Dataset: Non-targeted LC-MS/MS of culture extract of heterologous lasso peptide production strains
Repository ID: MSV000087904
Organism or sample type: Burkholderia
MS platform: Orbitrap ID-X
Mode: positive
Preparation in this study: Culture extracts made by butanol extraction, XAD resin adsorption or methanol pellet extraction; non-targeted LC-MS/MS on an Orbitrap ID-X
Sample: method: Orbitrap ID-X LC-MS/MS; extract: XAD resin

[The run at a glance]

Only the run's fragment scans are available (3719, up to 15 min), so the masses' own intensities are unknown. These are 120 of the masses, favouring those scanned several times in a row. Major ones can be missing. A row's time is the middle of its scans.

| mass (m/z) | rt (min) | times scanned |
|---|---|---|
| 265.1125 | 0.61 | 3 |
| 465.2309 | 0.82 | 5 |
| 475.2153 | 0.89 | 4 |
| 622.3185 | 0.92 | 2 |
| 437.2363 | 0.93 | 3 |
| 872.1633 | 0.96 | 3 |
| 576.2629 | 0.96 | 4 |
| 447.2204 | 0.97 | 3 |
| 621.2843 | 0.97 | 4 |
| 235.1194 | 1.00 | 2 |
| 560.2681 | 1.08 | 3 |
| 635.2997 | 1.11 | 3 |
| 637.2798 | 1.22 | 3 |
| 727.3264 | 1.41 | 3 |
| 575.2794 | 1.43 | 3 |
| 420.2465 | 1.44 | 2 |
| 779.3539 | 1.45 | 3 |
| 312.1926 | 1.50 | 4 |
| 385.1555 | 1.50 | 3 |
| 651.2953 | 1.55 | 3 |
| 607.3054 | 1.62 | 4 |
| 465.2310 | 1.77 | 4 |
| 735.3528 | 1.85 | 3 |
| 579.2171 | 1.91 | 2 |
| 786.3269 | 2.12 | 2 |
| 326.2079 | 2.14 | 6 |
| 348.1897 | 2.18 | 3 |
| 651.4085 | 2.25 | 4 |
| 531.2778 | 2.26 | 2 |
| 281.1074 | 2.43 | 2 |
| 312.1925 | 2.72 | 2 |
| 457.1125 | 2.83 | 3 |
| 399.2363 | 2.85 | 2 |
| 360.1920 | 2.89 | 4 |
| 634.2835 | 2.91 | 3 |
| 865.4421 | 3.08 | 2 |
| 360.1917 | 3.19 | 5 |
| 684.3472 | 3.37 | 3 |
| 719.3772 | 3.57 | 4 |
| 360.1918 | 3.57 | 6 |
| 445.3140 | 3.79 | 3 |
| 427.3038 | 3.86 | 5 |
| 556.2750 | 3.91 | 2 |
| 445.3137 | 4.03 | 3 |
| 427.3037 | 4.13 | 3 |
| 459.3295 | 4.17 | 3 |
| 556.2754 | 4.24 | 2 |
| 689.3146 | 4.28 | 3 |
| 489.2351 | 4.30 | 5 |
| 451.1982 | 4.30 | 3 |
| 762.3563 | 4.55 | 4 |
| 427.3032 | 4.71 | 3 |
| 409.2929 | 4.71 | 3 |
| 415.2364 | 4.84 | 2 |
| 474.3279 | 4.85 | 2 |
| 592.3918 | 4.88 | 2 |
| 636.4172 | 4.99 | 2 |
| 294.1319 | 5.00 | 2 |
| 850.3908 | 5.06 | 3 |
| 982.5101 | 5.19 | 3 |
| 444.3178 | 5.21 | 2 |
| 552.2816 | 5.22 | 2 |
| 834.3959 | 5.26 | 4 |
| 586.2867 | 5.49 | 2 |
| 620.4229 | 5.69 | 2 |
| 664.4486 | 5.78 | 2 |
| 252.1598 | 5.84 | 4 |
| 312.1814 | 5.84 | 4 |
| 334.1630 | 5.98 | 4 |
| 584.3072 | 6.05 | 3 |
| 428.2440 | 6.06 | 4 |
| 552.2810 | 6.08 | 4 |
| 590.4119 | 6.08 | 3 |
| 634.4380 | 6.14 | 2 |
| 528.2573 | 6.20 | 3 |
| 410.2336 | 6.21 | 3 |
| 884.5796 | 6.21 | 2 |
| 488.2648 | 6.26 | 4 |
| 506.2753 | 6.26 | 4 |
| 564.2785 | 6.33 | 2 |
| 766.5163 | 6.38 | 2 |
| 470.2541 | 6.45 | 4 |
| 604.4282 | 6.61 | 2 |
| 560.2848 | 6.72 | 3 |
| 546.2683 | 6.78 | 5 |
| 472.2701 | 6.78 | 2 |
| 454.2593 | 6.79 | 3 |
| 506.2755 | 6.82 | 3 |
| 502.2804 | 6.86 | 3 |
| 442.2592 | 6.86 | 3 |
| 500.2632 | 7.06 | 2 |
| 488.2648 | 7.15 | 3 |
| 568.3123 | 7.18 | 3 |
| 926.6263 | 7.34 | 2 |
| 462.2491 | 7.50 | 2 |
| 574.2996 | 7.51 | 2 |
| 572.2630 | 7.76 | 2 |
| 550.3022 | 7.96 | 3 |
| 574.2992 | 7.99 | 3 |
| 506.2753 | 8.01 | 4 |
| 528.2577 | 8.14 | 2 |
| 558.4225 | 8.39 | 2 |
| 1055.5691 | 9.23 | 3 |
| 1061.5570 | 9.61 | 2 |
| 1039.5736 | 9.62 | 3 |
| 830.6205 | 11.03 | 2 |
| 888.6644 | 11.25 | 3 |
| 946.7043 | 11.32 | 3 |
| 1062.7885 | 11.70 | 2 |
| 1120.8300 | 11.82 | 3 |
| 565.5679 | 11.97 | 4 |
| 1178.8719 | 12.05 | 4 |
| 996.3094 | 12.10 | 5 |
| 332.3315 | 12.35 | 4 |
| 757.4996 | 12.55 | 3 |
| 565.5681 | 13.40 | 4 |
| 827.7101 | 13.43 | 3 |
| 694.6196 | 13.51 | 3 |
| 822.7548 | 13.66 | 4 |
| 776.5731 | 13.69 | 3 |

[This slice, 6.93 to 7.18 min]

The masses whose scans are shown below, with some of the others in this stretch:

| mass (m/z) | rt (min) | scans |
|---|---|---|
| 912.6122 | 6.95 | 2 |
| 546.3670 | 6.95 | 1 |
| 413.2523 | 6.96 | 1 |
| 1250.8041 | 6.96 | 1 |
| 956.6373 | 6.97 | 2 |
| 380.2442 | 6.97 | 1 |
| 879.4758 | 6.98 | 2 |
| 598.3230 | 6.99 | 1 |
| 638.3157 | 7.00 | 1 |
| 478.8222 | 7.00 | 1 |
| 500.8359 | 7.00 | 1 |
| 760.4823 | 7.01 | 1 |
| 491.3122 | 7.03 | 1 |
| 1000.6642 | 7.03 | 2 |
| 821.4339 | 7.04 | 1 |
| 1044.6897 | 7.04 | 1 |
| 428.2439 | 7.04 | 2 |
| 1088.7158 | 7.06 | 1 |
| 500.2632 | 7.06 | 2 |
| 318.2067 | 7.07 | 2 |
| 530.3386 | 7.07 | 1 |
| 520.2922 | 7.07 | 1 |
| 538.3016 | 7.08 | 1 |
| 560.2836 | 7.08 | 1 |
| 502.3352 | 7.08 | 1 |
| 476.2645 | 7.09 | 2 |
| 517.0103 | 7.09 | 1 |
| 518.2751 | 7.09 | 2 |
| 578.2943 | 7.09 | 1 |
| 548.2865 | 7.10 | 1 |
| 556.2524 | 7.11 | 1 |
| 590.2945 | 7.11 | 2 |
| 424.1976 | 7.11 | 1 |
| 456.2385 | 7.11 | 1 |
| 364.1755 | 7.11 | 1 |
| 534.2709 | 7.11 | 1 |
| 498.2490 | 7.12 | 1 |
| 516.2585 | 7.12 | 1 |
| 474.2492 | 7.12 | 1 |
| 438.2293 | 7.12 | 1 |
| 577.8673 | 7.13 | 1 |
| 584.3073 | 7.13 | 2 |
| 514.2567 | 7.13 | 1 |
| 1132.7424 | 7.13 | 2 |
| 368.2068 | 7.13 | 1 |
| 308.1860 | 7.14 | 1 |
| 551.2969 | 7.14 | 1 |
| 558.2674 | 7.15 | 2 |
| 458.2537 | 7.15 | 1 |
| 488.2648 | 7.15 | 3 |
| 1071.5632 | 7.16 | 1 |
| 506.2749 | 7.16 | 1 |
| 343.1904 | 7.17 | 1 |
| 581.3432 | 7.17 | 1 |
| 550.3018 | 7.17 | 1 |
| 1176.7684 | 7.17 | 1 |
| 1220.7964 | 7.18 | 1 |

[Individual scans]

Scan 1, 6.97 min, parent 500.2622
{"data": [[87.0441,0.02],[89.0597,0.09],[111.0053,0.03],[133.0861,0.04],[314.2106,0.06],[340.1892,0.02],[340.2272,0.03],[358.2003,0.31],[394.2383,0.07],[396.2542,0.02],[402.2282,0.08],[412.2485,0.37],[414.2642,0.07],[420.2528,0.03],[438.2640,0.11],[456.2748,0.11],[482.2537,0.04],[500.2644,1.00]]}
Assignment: Ion C26H39NNaO7+, likely [M+Na]+ of C26H39NO7; structure open. This scan alone may not settle the call.
Assigned peaks:
- m/z 87.0441 C4H7O2+
- m/z 111.0053 C3H4NaO3+
- m/z 340.1892 C19H27NNaO3+
- m/z 340.2272 C22H30NO2+
- m/z 394.2383 C25H32NO3+
- m/z 396.2542 C25H34NO3+
- m/z 402.2282 C23H32NO5+
- m/z 412.2485 C25H34NO4+
- m/z 414.2642 C25H36NO4+
- m/z 420.2528 C25H35NNaO3+
- m/z 482.2537 C26H37NNaO6+
- m/z 500.2644 C26H39NNaO7+ precursor

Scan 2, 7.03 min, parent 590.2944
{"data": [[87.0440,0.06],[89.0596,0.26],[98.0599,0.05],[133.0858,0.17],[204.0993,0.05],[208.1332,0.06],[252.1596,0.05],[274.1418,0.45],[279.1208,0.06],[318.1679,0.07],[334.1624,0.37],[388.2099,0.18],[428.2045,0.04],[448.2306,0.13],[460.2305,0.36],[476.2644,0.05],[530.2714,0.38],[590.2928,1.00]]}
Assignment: Ion C29H45NNaO10+, likely [M+Na]+ of C29H45NO10; structure open.
Assigned peaks:
- m/z 87.0440 C4H7O2+
- m/z 89.0596 C4H9O2+
- m/z 98.0599 C5H8NO+
- m/z 204.0993 C10H15NNaO2+
- m/z 208.1332 C12H18NO2+
- m/z 252.1596 C14H22NO3+
- m/z 274.1418 C14H21NNaO3+
- m/z 279.1208 C13H20NaO5+
- m/z 318.1679 C16H25NNaO4+
- m/z 334.1624 C16H25NNaO5+
- m/z 388.2099 C20H31NNaO5+
- m/z 428.2045 C22H31NNaO6+
- m/z 448.2306 C22H35NNaO7+
- m/z 460.2305 C23H35NNaO7+
- m/z 476.2644 C26H38NO7+
- m/z 530.2714 C27H41NNaO8+
- m/z 590.2928 C29H45NNaO10+ precursor

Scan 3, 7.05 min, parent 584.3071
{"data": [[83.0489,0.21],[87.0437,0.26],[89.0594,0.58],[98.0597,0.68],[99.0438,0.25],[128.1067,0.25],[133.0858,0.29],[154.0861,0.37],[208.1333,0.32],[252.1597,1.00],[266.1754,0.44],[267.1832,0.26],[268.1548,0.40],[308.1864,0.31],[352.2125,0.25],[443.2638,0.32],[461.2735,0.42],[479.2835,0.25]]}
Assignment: Ion formula C29H46NO11+; adduct and structure open.
Assigned peaks:
- m/z 83.0489 C5H7O+
- m/z 87.0437 C4H7O2+
- m/z 89.0594 C4H9O2+
- m/z 98.0597 C5H8NO+
- m/z 99.0438 C5H7O2+
- m/z 128.1067 C7H14NO+
- m/z 154.0861 C8H12NO2+
- m/z 208.1333 C12H18NO2+
- m/z 252.1597 C14H22NO3+
- m/z 266.1754 C15H24NO3+
- m/z 267.1832 C15H25NO3+•
- m/z 268.1548 C14H22NO4+
- m/z 308.1864 C17H26NO4+
- m/z 352.2125 C19H30NO5+
- m/z 443.2638 C23H39O8+
- m/z 461.2735 C23H41O9+
- m/z 479.2835 C23H43O10+

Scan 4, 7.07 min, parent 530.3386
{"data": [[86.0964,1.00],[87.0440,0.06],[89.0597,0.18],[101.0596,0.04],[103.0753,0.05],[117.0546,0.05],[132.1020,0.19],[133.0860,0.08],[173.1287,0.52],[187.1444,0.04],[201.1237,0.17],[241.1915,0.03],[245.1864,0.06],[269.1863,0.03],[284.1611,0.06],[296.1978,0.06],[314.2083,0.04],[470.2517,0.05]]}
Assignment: Formula candidates: C33H44N3O3+, score 0.23. Fragments with one fitting formula: 173.1287 C8H17N2O2+, 132.1020 C6H14NO2+, 103.0753 C5H11O2+, 89.0597 C4H9O2+, 87.0440 C4H7O2+, 86.0964 C5H12N+. Possible markers: 89.0597 (polyethylene glycol unit), 86.0964 (leucine or isoleucine immonium).

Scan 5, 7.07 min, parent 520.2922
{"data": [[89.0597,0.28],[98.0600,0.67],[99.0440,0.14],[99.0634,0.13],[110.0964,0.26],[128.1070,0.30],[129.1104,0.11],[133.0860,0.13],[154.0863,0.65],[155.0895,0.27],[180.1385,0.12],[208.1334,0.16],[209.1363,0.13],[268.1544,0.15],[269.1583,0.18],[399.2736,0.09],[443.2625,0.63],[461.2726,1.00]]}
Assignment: Ion formula C28H42NO8+; adduct and structure open.
Assigned peaks:
- m/z 98.0600 C5H8NO+
- m/z 99.0440 C5H7O2+
- m/z 110.0964 C7H12N+
- m/z 128.1070 C7H14NO+
- m/z 154.0863 C8H12NO2+
- m/z 180.1385 C11H18NO+
- m/z 208.1334 C12H18NO2+
- m/z 268.1544 C14H22NO4+
- m/z 399.2736 C22H39O6+
- m/z 443.2625 C23H39O8+

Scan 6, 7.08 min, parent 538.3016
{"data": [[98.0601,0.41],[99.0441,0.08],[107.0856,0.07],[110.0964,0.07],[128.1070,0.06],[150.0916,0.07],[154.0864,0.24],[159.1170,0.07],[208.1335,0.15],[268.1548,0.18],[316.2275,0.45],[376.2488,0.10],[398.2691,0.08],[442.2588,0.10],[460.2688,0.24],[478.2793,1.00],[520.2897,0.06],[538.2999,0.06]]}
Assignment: Ion formula C28H44NO9+; adduct and structure open.
Assigned peaks:
- m/z 98.0601 C5H8NO+
- m/z 99.0441 C5H7O2+
- m/z 107.0856 C8H11+
- m/z 110.0964 C7H12N+
- m/z 128.1070 C7H14NO+
- m/z 150.0916 C9H12NO+
- m/z 154.0864 C8H12NO2+
- m/z 159.1170 C12H15+
- m/z 208.1335 C12H18NO2+
- m/z 268.1548 C14H22NO4+
- m/z 316.2275 C20H30NO2+
- m/z 376.2488 C22H34NO4+
- m/z 398.2691 C25H36NO3+
- m/z 442.2588 C26H36NO5+
- m/z 460.2688 C26H38NO6+
- m/z 478.2793 C26H40NO7+
- m/z 520.2897 C28H42NO8+
- m/z 538.2999 C28H44NO9+ precursor

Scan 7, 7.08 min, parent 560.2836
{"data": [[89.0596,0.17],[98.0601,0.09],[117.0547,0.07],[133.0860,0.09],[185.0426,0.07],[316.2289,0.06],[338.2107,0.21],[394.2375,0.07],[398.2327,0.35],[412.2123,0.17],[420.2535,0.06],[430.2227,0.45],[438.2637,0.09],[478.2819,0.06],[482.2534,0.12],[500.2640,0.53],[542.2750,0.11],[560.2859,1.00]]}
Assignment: Ion C28H43NNaO9+, likely [M+Na]+ of C28H43NO9; structure open.
Assigned peaks:
- m/z 89.0596 C4H9O2+
- m/z 98.0601 C5H8NO+
- m/z 117.0547 C5H9O3+
- m/z 185.0426 C6H10NaO5+
- m/z 394.2375 C25H32NO3+
- m/z 398.2327 C24H32NO4+
- m/z 420.2535 C27H34NO3+
- m/z 430.2227 C24H32NO6+
- m/z 478.2819 C26H40NO7+
- m/z 542.2750 C28H41NNaO8+
- m/z 560.2859 C28H43NNaO9+ precursor
Candidates for C28H43NO9 [M+Na]+, with the chance of each:
- CC(=O)OC(C)C=CC(=O)NC1CC(C)C(CC=C(C)C=CC2CC(O)(CO)CC(CC(=O)O)O2)OC1C (in silico): 12%
- CC(=O)OC(C)C=CC(=O)NC1CC(C)C(CC=C(C)C=CC2CC(C)(O)CC(O)(CC(=O)O)O2)OC1C: 9%
- COC(=O)CC1CC(O)C(O)C(C=CC(C)=CCC2OC(C)C(NC(=O)C=CC(C)OC(C)=O)CC2C)O1: 3%
- none of these: 76%

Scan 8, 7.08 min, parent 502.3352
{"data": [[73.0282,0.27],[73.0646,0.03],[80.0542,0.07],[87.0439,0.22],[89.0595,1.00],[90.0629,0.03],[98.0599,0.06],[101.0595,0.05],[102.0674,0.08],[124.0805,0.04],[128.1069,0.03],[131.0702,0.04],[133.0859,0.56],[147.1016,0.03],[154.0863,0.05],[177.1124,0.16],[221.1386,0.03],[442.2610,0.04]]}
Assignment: Formula candidates: C24H49NNaO8+, score 0.15. Fragments with one fitting formula: 154.0863 C8H12NO2+, 98.0599 C5H8NO+, 89.0595 C4H9O2+, 87.0439 C4H7O2+, 73.0282 C3H5O2+. Possible markers: 89.0595 (polyethylene glycol unit).

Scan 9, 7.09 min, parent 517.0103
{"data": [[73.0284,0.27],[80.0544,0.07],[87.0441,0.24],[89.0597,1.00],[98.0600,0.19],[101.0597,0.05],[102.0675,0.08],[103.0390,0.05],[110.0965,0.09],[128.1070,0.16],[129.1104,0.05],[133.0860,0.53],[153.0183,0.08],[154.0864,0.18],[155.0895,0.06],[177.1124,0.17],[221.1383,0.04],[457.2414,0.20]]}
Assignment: Fragments with one fitting formula: 154.0864 C8H12NO2+, 128.1070 C7H14NO+, 110.0965 C7H12N+, 103.0390 C4H7O3+, 98.0600 C5H8NO+, 89.0597 C4H9O2+, 87.0441 C4H7O2+, 73.0284 C3H5O2+. Possible markers: 89.0597 (polyethylene glycol unit).

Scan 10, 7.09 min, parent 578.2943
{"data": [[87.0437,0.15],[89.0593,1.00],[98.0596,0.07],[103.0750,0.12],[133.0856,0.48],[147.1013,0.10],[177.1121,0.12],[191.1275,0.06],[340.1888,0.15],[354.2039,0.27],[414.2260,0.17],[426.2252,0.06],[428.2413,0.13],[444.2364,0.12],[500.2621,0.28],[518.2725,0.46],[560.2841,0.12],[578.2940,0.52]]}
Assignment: Ion C28H45NNaO10+, likely [M+Na]+ of C28H45NO10; structure open. This scan alone may not settle the call.
Assigned peaks:
- m/z 87.0437 C4H7O2+
- m/z 89.0593 C4H9O2+
- m/z 98.0596 C5H8NO+
- m/z 103.0750 C5H11O2+
- m/z 147.1013 C7H15O3+
- m/z 177.1121 C8H17O4+
- m/z 191.1275 C9H19O4+
- m/z 340.1888 C19H27NNaO3+
- m/z 354.2039 C20H29NNaO3+
- m/z 414.2260 C22H33NNaO5+
- m/z 426.2252 C23H33NNaO5+
- m/z 428.2413 C23H35NNaO5+
- m/z 500.2621 C26H39NNaO7+
- m/z 518.2725 C26H41NNaO8+
- m/z 560.2841 C28H43NNaO9+
- m/z 578.2940 C28H45NNaO10+ precursor

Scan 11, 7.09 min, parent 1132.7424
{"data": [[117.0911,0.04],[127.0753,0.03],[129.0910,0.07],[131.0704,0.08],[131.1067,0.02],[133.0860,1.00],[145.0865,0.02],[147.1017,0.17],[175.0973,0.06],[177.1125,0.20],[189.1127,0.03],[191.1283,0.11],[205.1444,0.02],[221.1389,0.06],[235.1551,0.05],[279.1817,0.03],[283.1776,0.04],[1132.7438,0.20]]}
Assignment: Fragments with one fitting formula: 147.1017 C7H15O3+, 131.0704 C6H11O3+, 129.0910 C7H13O2+.

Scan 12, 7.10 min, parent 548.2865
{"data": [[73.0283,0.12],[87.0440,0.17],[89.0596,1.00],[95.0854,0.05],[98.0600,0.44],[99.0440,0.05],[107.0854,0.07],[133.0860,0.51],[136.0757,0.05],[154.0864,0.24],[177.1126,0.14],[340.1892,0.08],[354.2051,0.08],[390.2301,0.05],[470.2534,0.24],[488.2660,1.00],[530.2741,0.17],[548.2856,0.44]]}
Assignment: Ion formula C27H43NNaO9+; adduct and structure open.
Assigned peaks:
- m/z 73.0283 C3H5O2+
- m/z 87.0440 C4H7O2+
- m/z 89.0596 C4H9O2+
- m/z 95.0854 C7H11+
- m/z 98.0600 C5H8NO+
- m/z 99.0440 C5H7O2+
- m/z 107.0854 C8H11+
- m/z 136.0757 C8H10NO+
- m/z 154.0864 C8H12NO2+
- m/z 177.1126 C8H17O4+
- m/z 340.1892 C19H27NNaO3+
- m/z 354.2051 C20H29NNaO3+
- m/z 488.2660 C27H38NO7+
- m/z 530.2741 C27H41NNaO8+
- m/z 548.2856 C27H43NNaO9+ precursor

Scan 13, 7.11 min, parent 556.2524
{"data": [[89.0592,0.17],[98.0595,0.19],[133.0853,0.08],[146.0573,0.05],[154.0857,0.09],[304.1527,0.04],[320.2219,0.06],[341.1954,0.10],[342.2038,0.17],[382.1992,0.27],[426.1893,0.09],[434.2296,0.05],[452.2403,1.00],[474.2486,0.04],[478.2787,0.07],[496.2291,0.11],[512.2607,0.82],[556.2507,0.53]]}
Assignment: Ion C28H39NNaO9+, likely [M+Na]+ of C28H39NO9; structure open.
Assigned peaks:
- m/z 89.0592 C4H9O2+
- m/z 98.0595 C5H8NO+
- m/z 146.0573 C7H9NNaO+
- m/z 154.0857 C8H12NO2+
- m/z 304.1527 C15H23NNaO4+
- m/z 320.2219 C19H30NO3+
- m/z 341.1954 C18H29O6+
- m/z 342.2038 C19H29NNaO3+
- m/z 382.1992 C21H29NNaO4+
- m/z 426.1893 C22H29NNaO6+
- m/z 434.2296 C25H33NNaO4+
- m/z 452.2403 C25H35NNaO5+
- m/z 496.2291 C26H35NNaO7+
- m/z 512.2607 C27H39NNaO7+
- m/z 556.2507 C28H39NNaO9+ precursor

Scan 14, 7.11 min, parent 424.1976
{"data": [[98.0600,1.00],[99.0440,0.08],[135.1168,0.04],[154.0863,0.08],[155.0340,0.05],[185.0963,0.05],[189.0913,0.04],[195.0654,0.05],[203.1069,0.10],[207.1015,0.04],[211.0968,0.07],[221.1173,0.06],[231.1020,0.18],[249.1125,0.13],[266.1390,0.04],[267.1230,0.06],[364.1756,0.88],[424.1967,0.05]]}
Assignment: Tentative composition C21H30NO8+.
Assigned peaks:
- m/z 98.0600 C5H8NO+
- m/z 99.0440 C5H7O2+
- m/z 135.1168 C10H15+
- m/z 154.0863 C8H12NO2+
- m/z 155.0340 C7H7O4+
- m/z 185.0963 C13H13O+
- m/z 189.0913 C12H13O2+
- m/z 195.0654 C10H11O4+
- m/z 203.1069 C13H15O2+
- m/z 207.1015 C12H15O3+
- m/z 211.0968 C11H15O4+
- m/z 221.1173 C13H17O3+
- m/z 231.1020 C14H15O3+
- m/z 249.1125 C14H17O4+
- m/z 266.1390 C14H20NO4+
- m/z 267.1230 C14H19O5+
- m/z 364.1756 C19H26NO6+
- m/z 424.1967 C21H30NO8+ precursor

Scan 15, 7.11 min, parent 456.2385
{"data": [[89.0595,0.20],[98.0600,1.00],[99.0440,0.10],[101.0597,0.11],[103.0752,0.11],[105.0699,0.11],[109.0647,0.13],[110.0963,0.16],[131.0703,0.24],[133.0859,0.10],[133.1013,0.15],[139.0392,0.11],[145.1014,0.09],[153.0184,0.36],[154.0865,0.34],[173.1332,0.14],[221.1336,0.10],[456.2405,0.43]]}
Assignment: Tentative composition C26H34NO6+.
Assigned peaks:
- m/z 98.0600 C5H8NO+
- m/z 99.0440 C5H7O2+
- m/z 101.0597 C5H9O2+
- m/z 103.0752 C5H11O2+
- m/z 105.0699 C8H9+
- m/z 109.0647 C7H9O+
- m/z 110.0963 C7H12N+
- m/z 131.0703 C6H11O3+
- m/z 139.0392 C7H7O3+
- m/z 145.1014 C11H13+
- m/z 153.0184 C7H5O4+
- m/z 154.0865 C8H12NO2+
- m/z 173.1332 C13H17+
- m/z 221.1336 C17H17+
- m/z 456.2405 C26H34NO6+ precursor

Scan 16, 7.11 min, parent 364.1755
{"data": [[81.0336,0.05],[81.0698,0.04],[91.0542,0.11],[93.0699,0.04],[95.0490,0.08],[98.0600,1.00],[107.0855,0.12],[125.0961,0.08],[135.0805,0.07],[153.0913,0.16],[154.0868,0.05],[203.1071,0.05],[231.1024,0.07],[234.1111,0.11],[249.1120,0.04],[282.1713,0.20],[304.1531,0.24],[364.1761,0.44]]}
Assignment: Tentative composition C19H26NO6+.
Assigned peaks:
- m/z 81.0336 C5H5O+
- m/z 81.0698 C6H9+
- m/z 91.0542 C7H7+
- m/z 93.0699 C7H9+
- m/z 95.0490 C6H7O+
- m/z 98.0600 C5H8NO+
- m/z 107.0855 C8H11+
- m/z 125.0961 C8H13O+
- m/z 135.0805 C9H11O+
- m/z 153.0913 C9H13O2+
- m/z 154.0868 C8H12NO2+
- m/z 203.1071 C13H15O2+
- m/z 231.1024 C14H15O3+
- m/z 249.1120 C14H17O4+
- m/z 282.1713 C15H24NO4+
- m/z 364.1761 C19H26NO6+ precursor

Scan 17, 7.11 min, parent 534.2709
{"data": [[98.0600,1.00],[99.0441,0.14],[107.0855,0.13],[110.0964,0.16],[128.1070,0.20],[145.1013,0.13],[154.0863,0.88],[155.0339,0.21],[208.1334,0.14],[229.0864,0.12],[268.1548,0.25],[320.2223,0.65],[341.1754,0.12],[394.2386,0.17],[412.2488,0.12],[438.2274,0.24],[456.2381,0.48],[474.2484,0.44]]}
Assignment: Ion C28H40NO9+, likely [M+H]+ of C28H39NO9; structure open.
Assigned peaks:
- m/z 98.0600 C5H8NO+
- m/z 99.0441 C5H7O2+
- m/z 107.0855 C8H11+
- m/z 110.0964 C7H12N+
- m/z 128.1070 C7H14NO+
- m/z 145.1013 C11H13+
- m/z 154.0863 C8H12NO2+
- m/z 155.0339 C7H7O4+
- m/z 208.1334 C12H18NO2+
- m/z 229.0864 C14H13O3+
- m/z 268.1548 C14H22NO4+
- m/z 320.2223 C19H30NO3+
- m/z 341.1754 C21H25O4+
- m/z 394.2386 C25H32NO3+
- m/z 412.2488 C25H34NO4+
- m/z 438.2274 C26H32NO5+
- m/z 456.2381 C26H34NO6+
- m/z 474.2484 C26H36NO7+

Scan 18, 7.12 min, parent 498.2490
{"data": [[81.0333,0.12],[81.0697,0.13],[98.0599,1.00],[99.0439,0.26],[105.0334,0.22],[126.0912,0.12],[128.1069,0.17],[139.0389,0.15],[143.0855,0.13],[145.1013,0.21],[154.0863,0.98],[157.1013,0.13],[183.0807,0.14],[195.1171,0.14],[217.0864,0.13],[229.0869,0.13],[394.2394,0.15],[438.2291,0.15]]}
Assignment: Tentative composition C26H37NNaO7+. Another ion of the same compound would help confirm this.
Assigned peaks:
- m/z 81.0333 C5H5O+
- m/z 81.0697 C6H9+
- m/z 98.0599 C5H8NO+
- m/z 99.0439 C5H7O2+
- m/z 105.0334 C7H5O+
- m/z 126.0912 C7H12NO+
- m/z 128.1069 C7H14NO+
- m/z 139.0389 C7H7O3+
- m/z 143.0855 C11H11+
- m/z 145.1013 C11H13+
- m/z 154.0863 C8H12NO2+
- m/z 157.1013 C12H13+
- m/z 183.0807 C13H11O+
- m/z 195.1171 C15H15+
- m/z 217.0864 C13H13O3+
- m/z 229.0869 C14H13O3+
- m/z 394.2394 C25H32NO3+
- m/z 438.2291 C26H32NO5+

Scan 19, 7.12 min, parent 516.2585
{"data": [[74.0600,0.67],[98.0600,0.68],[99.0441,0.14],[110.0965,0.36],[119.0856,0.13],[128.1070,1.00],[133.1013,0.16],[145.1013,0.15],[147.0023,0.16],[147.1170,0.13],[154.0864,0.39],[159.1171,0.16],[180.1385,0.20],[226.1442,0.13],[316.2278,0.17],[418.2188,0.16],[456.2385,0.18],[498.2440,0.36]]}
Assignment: Tentative composition C28H38NO8+. Another ion of the same compound would help confirm this.
Assigned peaks:
- m/z 74.0600 C3H8NO+
- m/z 98.0600 C5H8NO+
- m/z 99.0441 C5H7O2+
- m/z 110.0965 C7H12N+
- m/z 119.0856 C9H11+
- m/z 128.1070 C7H14NO+
- m/z 145.1013 C11H13+
- m/z 147.1170 C11H15+
- m/z 154.0864 C8H12NO2+
- m/z 159.1171 C12H15+
- m/z 180.1385 C11H18NO+
- m/z 226.1442 C12H20NO3+
- m/z 316.2278 C20H30NO2+
- m/z 456.2385 C26H34NO6+

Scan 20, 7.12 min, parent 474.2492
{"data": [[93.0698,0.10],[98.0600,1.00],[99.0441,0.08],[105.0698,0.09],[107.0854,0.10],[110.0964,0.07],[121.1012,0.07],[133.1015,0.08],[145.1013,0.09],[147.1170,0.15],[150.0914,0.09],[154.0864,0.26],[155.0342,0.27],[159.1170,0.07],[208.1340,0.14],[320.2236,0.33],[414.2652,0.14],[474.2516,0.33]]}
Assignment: Tentative composition C26H36NO7+. Possibly formed in the source.
Assigned peaks:
- m/z 93.0698 C7H9+
- m/z 98.0600 C5H8NO+
- m/z 99.0441 C5H7O2+
- m/z 105.0698 C8H9+
- m/z 107.0854 C8H11+
- m/z 110.0964 C7H12N+
- m/z 121.1012 C9H13+
- m/z 145.1013 C11H13+
- m/z 147.1170 C11H15+
- m/z 150.0914 C9H12NO+
- m/z 154.0864 C8H12NO2+
- m/z 155.0342 C7H7O4+
- m/z 159.1170 C12H15+
- m/z 208.1340 C12H18NO2+
- m/z 320.2236 C19H30NO3+
- m/z 474.2516 C26H36NO7+ precursor

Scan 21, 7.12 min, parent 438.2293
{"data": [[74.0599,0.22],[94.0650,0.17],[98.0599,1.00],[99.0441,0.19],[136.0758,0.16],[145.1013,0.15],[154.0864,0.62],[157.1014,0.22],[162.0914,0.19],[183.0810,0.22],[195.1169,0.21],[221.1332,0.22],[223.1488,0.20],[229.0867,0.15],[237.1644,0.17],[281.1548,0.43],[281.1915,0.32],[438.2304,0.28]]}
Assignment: Tentative composition C26H32NO5+.
Assigned peaks:
- m/z 74.0599 C3H8NO+
- m/z 94.0650 C6H8N+
- m/z 98.0599 C5H8NO+
- m/z 99.0441 C5H7O2+
- m/z 136.0758 C8H10NO+
- m/z 145.1013 C11H13+
- m/z 154.0864 C8H12NO2+
- m/z 157.1014 C12H13+
- m/z 162.0914 C10H12NO+
- m/z 183.0810 C13H11O+
- m/z 195.1169 C15H15+
- m/z 221.1332 C17H17+
- m/z 223.1488 C17H19+
- m/z 229.0867 C14H13O3+
- m/z 237.1644 C18H21+
- m/z 281.1548 C19H21O2+
- m/z 438.2304 C26H32NO5+ precursor

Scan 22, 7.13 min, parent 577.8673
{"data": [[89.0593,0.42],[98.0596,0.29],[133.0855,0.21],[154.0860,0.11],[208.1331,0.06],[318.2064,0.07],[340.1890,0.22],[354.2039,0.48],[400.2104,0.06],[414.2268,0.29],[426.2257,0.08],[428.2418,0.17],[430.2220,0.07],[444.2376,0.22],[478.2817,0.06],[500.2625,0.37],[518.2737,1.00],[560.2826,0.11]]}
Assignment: Fragments with one fitting formula: 89.0593 C4H9O2+. Possible markers: 89.0593 (polyethylene glycol unit).

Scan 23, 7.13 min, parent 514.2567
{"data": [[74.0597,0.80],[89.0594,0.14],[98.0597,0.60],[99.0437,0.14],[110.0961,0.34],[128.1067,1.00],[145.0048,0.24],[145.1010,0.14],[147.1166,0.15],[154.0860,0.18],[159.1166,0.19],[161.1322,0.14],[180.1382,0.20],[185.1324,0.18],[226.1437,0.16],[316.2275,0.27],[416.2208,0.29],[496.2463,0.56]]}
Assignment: Formula candidates: C25H41NO8P+, score 0.80; C27H36N3O7+, score 0.12. Under C25H41NO8P+: fragment formulas: 496.2463 C25H39NO7P+, 416.2208 C20H35NO6P+, 316.2275 C20H30NO2+, 226.1437 C12H20NO3+, 185.1324 C14H17+, 180.1382 C11H18NO+, 161.1322 C12H17+, 159.1166 C12H15+, 154.0860 C8H12NO2+, 147.1166 C11H15+, 145.1010 C11H13+, 145.0048 C5H6O3P+, 128.1067 C7H14NO+, 110.0961 C7H12N+, 99.0437 C5H7O2+, 98.0597 C5H8NO+, 89.0594 C4H9O2+, 74.0597 C3H8NO+. Neutral losses: H2O to 496.2463.

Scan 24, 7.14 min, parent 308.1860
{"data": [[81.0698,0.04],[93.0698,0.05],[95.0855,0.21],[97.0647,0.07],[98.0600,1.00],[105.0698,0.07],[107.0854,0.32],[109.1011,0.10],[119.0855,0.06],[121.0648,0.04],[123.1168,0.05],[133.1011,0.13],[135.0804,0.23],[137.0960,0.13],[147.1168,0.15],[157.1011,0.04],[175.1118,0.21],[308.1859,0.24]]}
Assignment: Ion formula C17H26NO4+; adduct and structure open.
Assigned peaks:
- m/z 81.0698 C6H9+
- m/z 93.0698 C7H9+
- m/z 95.0855 C7H11+
- m/z 97.0647 C6H9O+
- m/z 98.0600 C5H8NO+
- m/z 105.0698 C8H9+
- m/z 107.0854 C8H11+
- m/z 109.1011 C8H13+
- m/z 119.0855 C9H11+
- m/z 121.0648 C8H9O+
- m/z 123.1168 C9H15+
- m/z 135.0804 C9H11O+
- m/z 137.0960 C9H13O+
- m/z 147.1168 C11H15+
- m/z 175.1118 C12H15O+
- m/z 308.1859 C17H26NO4+ precursor

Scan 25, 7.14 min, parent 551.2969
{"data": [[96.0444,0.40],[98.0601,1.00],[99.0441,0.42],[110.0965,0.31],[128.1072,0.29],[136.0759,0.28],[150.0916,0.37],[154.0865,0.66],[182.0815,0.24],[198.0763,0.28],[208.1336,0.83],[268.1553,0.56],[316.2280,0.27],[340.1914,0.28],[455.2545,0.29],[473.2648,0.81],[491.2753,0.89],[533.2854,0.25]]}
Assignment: [M+H]+ of C28H42N2O9; a weak lead is CC(=O)OC(C)C=CC(=O)NC1CC(C)C(CC=C(C)C=CC2OC(CC(=O)NO)CC3(CO3)C2O)OC1C or something close to it.
Assigned peaks:
- m/z 96.0444 C5H6NO+
- m/z 98.0601 C5H8NO+
- m/z 99.0441 C5H7O2+
- m/z 110.0965 C7H12N+
- m/z 128.1072 C7H14NO+
- m/z 136.0759 C8H10NO+
- m/z 150.0916 C9H12NO+
- m/z 154.0865 C8H12NO2+
- m/z 182.0815 C9H12NO3+
- m/z 198.0763 C9H12NO4+
- m/z 208.1336 C12H18NO2+
- m/z 268.1553 C14H22NO4+
- m/z 316.2280 C20H30NO2+
- m/z 340.1914 C21H26NO3+
- m/z 455.2545 C26H35N2O5+
- m/z 473.2648 C26H37N2O6+
- m/z 491.2753 C26H39N2O7+
- m/z 533.2854 C28H41N2O8+
Candidates for C28H42N2O9 [M+H]+, with the chance of each:
- CC(=O)OC(C)C=CC(=O)NC1CC(C)C(CC=C(C)C=CC2OC(CC(=O)NO)CC3(CO3)C2O)OC1C: 30%
- CC(=O)OC(C)C=CC(=O)NC1CC(C)C(CC=C(C)C=CC2OC(CC(=O)O)CC3(OC3N)C2O)OC1C (in silico): 5%
- none of these: 65%

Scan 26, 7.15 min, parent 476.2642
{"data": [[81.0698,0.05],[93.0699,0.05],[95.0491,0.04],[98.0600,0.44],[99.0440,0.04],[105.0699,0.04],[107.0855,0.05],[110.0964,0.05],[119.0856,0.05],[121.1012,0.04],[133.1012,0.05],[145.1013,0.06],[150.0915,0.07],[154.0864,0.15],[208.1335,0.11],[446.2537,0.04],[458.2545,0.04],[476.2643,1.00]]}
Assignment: Ion formula C26H38NO7+; adduct and structure open.
Assigned peaks:
- m/z 81.0698 C6H9+
- m/z 93.0699 C7H9+
- m/z 95.0491 C6H7O+
- m/z 98.0600 C5H8NO+
- m/z 99.0440 C5H7O2+
- m/z 105.0699 C8H9+
- m/z 107.0855 C8H11+
- m/z 110.0964 C7H12N+
- m/z 119.0856 C9H11+
- m/z 121.1012 C9H13+
- m/z 145.1013 C11H13+
- m/z 150.0915 C9H12NO+
- m/z 154.0864 C8H12NO2+
- m/z 208.1335 C12H18NO2+
- m/z 446.2537 C25H36NO6+
- m/z 458.2545 C26H36NO6+
- m/z 476.2643 C26H38NO7+ precursor

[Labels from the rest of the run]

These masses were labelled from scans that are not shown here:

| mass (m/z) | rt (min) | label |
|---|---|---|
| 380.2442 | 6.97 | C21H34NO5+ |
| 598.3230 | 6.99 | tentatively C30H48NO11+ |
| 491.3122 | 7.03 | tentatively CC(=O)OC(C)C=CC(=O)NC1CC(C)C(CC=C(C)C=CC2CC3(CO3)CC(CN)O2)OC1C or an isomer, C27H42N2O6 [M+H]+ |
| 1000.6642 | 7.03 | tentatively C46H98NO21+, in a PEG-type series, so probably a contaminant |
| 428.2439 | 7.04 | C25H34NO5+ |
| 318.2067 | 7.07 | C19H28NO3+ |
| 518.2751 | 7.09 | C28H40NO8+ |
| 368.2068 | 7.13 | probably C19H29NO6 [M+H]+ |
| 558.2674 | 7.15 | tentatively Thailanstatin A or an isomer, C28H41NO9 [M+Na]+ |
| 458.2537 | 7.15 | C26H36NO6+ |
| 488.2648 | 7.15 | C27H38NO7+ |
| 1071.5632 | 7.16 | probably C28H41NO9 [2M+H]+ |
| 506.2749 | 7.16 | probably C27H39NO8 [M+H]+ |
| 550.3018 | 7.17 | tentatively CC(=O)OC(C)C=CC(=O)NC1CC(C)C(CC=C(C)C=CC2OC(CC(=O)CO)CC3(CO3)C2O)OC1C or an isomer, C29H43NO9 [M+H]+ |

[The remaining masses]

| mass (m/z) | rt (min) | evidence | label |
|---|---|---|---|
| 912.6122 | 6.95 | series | probably an ethoxylated polymer, in a series with steps of C2H4O |
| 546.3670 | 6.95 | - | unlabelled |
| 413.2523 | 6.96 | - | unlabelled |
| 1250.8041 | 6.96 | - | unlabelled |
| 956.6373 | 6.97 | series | probably an ethoxylated polymer, in a series with steps of C2H4O |
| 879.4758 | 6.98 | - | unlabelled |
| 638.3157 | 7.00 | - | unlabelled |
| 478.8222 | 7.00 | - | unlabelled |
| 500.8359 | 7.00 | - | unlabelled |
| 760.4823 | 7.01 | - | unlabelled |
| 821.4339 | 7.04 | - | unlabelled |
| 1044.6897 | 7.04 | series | probably an ethoxylated polymer, in a series with steps of C2H4O |
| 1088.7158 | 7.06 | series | probably an ethoxylated polymer, in a series with steps of C2H4O |
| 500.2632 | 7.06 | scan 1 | probably C26H39NO7 [M+Na]+ |
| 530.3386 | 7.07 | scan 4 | unlabelled |
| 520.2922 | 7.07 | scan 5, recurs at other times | C28H42NO8+ (perhaps background, or a peak's tail) |
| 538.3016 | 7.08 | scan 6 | C28H44NO9+ |
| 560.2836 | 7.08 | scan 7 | probably C28H43NO9 [M+Na]+ |
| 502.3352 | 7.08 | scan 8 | unlabelled |
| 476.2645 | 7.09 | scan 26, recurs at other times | C26H38NO7+ (perhaps background, or a peak's tail) |
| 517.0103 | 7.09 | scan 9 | unlabelled |
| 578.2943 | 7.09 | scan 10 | probably C28H45NO10 [M+Na]+ |
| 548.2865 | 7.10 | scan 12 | C27H43NNaO9+ |
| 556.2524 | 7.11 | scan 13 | probably C28H39NO9 [M+Na]+ |
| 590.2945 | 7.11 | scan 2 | probably C29H45NO10 [M+Na]+ |
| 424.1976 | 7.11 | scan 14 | tentatively C21H30NO8+ |
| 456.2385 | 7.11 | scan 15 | tentatively C26H34NO6+ |
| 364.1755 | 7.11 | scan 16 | tentatively C19H26NO6+ |
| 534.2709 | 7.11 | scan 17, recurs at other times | probably C28H39NO9 [M+H]+ (perhaps background, or a peak's tail) |
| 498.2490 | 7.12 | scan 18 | tentatively C26H37NNaO7+ |
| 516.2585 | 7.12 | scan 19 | tentatively C28H38NO8+ |
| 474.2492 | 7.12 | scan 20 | tentatively C26H36NO7+ |
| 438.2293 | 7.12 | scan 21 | tentatively C26H32NO5+ |
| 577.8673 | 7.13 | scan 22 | unlabelled |
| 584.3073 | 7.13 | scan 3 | C29H46NO11+ |
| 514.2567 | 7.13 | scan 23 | unlabelled |
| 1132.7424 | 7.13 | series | probably an ethoxylated polymer, in a series with steps of C2H4O |
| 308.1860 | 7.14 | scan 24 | C17H26NO4+ |
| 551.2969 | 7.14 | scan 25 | tentatively CC(=O)OC(C)C=CC(=O)NC1CC(C)C(CC=C(C)C=CC2OC(CC(=O)NO)CC3(CO3)C2O)OC1C or an isomer, C28H42N2O9 [M+H]+ |
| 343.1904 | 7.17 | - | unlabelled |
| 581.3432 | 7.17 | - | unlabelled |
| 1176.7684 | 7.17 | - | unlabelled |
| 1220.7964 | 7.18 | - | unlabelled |